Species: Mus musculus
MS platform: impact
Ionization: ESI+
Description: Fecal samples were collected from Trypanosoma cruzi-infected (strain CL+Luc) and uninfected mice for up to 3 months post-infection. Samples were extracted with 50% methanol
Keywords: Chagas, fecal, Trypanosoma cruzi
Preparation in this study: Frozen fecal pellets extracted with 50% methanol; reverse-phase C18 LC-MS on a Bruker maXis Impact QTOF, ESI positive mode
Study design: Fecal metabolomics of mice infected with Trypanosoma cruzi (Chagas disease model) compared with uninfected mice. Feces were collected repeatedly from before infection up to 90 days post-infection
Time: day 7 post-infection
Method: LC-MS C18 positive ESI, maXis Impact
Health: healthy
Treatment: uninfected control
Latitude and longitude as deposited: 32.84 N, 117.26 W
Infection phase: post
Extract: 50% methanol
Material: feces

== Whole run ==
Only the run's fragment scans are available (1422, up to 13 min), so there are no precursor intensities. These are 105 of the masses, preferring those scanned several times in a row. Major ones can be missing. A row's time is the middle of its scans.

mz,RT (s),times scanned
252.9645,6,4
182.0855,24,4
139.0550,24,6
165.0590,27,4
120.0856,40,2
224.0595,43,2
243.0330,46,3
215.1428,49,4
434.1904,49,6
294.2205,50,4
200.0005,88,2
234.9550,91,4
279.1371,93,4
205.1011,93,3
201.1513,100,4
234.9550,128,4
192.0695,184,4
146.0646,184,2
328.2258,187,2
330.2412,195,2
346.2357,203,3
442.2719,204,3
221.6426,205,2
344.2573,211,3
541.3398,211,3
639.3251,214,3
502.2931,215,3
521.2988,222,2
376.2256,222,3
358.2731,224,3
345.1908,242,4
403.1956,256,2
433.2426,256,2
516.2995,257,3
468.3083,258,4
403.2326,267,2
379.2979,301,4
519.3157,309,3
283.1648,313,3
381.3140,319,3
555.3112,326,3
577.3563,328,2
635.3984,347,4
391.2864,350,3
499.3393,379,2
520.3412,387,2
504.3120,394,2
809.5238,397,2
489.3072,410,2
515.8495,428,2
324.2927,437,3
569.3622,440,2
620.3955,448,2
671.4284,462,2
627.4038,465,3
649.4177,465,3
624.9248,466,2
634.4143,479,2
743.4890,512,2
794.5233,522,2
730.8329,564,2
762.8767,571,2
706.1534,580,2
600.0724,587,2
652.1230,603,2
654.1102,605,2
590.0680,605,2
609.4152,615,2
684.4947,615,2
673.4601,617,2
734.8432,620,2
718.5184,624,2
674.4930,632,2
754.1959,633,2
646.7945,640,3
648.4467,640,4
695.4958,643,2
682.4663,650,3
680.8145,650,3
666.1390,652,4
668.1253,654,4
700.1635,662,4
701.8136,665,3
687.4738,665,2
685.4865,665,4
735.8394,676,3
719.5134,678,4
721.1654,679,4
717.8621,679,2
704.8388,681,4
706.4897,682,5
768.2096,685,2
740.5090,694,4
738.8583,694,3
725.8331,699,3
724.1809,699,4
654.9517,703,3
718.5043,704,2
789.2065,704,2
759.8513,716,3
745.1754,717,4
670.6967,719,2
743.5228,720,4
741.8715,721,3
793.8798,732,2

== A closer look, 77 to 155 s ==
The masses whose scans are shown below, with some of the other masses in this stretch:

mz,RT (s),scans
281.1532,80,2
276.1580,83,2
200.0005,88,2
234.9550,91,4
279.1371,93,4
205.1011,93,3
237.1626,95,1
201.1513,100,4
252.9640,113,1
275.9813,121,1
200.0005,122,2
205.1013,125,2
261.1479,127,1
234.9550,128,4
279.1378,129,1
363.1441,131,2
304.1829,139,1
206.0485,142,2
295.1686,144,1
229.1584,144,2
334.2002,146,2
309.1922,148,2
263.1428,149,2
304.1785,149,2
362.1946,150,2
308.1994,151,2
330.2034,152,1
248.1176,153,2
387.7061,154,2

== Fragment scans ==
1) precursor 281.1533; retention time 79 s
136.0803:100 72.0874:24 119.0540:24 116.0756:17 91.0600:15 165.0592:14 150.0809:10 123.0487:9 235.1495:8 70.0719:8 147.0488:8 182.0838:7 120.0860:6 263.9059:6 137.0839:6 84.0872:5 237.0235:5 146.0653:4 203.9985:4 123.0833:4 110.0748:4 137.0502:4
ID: C14H21N2O4+; most likely C14H20N2O4 as [M+H]+. No structure assigned. Much of the strong signal is not assigned to this ion.

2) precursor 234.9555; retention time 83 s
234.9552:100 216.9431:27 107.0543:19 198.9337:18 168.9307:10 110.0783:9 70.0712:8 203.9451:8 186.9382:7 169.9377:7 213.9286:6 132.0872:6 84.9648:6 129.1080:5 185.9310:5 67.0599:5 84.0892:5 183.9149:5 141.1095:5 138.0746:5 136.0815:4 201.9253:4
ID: Likely inorganic or metal-containing ion. Estimated probability 0.80.

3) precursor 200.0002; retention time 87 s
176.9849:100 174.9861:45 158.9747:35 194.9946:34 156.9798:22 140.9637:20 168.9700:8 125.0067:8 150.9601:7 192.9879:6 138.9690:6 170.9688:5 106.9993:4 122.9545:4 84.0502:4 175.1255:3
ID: Likely inorganic or metal-containing ion. Estimated probability 0.80.

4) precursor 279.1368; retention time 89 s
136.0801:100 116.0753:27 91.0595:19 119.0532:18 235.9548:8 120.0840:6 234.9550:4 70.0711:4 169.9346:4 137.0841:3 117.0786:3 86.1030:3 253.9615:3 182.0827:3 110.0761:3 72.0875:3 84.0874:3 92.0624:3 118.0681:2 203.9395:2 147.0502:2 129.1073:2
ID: Tentative composition C14H19N2O4+. A better scan would help confirm this. Much of the strong signal is not assigned to this ion.

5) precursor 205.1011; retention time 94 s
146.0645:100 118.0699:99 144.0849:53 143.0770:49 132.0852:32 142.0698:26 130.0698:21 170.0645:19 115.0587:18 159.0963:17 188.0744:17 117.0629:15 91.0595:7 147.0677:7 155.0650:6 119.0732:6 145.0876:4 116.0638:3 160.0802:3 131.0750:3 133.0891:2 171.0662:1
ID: C11H13N2O2+; most likely C11H12N2O2 as [M+H]+. No structure assigned. Much of the strong signal is not assigned to this ion.

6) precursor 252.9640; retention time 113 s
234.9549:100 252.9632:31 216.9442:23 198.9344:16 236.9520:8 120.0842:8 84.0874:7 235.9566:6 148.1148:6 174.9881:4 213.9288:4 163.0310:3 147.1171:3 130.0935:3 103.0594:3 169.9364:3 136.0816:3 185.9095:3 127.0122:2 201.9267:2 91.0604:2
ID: Likely inorganic or metal-containing ion. Estimated probability 0.80.

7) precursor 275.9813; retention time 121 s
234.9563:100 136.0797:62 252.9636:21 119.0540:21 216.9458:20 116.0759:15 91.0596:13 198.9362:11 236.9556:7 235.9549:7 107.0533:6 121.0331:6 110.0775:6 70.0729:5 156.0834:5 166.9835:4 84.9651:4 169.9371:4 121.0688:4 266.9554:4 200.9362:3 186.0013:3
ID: Likely inorganic or metal-containing ion. A better scan would help confirm this. Estimated probability 0.71.

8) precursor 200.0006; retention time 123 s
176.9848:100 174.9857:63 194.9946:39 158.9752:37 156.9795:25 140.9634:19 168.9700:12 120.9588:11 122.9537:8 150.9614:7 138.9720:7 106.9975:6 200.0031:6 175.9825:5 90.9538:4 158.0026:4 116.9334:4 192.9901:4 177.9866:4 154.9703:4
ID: Likely inorganic or metal-containing ion. Estimated probability 0.80.

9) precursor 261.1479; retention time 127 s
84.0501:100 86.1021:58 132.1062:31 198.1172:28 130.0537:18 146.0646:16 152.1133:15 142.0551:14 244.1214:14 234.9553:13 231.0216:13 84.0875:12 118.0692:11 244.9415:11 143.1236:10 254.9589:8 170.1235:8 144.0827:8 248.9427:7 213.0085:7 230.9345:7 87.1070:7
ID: Neutral losses: NH3 to 244.1214, C5H7NO3 to 132.1062. No confident formula. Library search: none.

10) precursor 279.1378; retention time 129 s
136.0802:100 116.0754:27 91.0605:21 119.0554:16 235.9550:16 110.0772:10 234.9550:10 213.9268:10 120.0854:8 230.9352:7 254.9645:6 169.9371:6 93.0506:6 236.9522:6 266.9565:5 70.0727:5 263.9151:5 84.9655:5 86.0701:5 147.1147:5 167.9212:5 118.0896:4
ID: Tentative composition C14H19N2O4+. A better scan would help confirm this. Much of the strong signal is not assigned to this ion.

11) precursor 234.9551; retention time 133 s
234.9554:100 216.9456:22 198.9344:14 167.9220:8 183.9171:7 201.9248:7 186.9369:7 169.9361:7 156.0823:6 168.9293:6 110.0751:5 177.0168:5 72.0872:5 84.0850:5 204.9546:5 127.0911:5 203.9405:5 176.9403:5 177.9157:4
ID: Likely inorganic or metal-containing ion. A better scan would help confirm this. Estimated probability 0.76.

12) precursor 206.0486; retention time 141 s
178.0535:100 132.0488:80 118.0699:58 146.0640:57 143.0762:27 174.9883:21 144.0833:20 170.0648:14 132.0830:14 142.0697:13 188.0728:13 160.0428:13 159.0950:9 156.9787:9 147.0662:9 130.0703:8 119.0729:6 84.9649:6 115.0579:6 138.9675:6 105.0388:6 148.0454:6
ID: Neutral losses: CO to 178.0535, CH2O2 to 160.0428, C2H2O3 to 132.0488. Tentative formulas, best first: C7H12NO4S+ 0.92. Top candidate: [M+H]+ of C7H11NO4S. If C7H12NO4S+: fragments: 178.0535 C6H12NO3S+, 160.0428 C6H10NO2S+, 132.0488 C5H10NOS+, 118.0699 C5H12NS+, 115.0579 C6H11S+, 105.0388 C4H9OS+. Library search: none.

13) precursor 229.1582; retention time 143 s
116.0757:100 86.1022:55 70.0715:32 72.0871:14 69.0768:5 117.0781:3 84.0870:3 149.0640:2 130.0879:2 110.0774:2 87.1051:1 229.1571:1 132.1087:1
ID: Tentative composition C16H21O+. May be an in-source fragment. Much of the strong signal is not assigned to this ion.

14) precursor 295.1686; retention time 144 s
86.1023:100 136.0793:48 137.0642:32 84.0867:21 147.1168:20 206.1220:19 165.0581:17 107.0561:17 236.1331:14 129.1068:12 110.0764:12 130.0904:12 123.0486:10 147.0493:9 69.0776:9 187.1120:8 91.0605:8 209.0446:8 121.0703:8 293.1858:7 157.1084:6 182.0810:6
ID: Tentative composition C15H23N2O4+. A better scan would help confirm this. Much of the strong signal is not assigned to this ion.

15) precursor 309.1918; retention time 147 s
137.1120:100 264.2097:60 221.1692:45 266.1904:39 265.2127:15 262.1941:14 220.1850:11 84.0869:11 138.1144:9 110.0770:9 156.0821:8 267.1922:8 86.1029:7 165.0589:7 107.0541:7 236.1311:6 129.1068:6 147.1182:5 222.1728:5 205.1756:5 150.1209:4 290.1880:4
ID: Small ions: 147.1182 C11H15+. No confident formula. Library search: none.

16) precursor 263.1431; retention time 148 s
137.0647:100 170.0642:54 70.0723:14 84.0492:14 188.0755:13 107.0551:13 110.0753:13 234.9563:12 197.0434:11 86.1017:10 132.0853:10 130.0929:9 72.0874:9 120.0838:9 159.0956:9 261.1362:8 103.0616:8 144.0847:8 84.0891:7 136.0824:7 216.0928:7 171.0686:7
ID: Tentative formulas, best first: C11H23N2O3S+ 0.16. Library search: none.

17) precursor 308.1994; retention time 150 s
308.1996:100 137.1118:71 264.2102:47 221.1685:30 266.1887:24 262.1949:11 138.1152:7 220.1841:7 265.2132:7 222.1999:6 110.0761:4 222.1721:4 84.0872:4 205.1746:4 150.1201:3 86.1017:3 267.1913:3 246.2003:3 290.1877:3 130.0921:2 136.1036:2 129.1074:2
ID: Tentative composition C16H26N3O3+. A better scan would help confirm this.

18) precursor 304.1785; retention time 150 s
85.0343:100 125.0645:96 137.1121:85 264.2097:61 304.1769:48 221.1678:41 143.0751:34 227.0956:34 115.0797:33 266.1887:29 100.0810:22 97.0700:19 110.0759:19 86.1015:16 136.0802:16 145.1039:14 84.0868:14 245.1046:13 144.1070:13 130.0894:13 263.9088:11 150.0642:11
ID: Composition C14H26NO6+; not identified further. Much of the strong signal is not assigned to this ion.

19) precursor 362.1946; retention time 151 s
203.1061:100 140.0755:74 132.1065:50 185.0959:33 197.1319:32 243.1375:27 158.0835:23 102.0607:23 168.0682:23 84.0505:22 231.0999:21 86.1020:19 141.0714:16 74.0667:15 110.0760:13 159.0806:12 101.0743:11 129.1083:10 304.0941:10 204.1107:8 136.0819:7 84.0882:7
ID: C15H28N3O7+; most likely C15H27N3O7 as [M+H]+. No structure assigned.

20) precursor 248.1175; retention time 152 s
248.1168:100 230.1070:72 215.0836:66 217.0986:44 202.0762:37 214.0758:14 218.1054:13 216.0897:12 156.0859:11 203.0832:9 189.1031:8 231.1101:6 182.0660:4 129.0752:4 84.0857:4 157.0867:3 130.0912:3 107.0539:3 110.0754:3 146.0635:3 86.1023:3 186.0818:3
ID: Neutral losses: H2O to 230.1070, C2H6O to 202.0762. Tentative formulas, best first: C10H19ClN3O2+ 0.13. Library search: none.

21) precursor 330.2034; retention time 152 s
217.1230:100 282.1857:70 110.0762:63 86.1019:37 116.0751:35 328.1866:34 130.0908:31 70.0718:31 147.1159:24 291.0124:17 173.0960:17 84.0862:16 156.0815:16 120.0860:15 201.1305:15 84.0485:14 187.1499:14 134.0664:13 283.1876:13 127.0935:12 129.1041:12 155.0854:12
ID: C15H28N3O5+; most likely C15H27N3O5 as [M+H]+. No structure assigned. Much of the strong signal is not assigned to this ion.

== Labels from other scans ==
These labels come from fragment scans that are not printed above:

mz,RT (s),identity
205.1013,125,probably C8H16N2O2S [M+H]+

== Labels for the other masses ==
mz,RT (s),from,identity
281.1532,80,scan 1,probably C14H20N2O4 [M+H]+ (the spectrum may be mixed)
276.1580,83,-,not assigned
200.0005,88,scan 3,probably an inorganic or metal-containing ion
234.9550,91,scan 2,probably an inorganic or metal-containing ion
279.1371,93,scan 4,tentatively C14H19N2O4+ (the spectrum may be mixed)
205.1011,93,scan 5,probably C11H12N2O2 [M+H]+ (the spectrum may be mixed)
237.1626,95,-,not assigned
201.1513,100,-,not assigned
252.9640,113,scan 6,probably an inorganic or metal-containing ion
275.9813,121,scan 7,probably an inorganic or metal-containing ion
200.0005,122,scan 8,probably an inorganic or metal-containing ion
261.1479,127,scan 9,not assigned
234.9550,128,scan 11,probably an inorganic or metal-containing ion
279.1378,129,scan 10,tentatively C14H19N2O4+ (the spectrum may be mixed)
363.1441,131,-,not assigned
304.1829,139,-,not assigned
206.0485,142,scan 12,not assigned
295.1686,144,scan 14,tentatively C15H23N2O4+ (the spectrum may be mixed)
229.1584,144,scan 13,tentatively C16H21O+ (the spectrum may be mixed)
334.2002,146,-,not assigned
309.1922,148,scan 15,not assigned
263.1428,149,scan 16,not assigned
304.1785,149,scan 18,probably C14H26NO6+ (the spectrum may be mixed)
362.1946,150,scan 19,probably C15H27N3O7 [M+H]+
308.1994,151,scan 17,tentatively C16H26N3O3+
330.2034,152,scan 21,probably C15H27N3O5 [M+H]+ (the spectrum may be mixed)
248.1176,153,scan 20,not assigned
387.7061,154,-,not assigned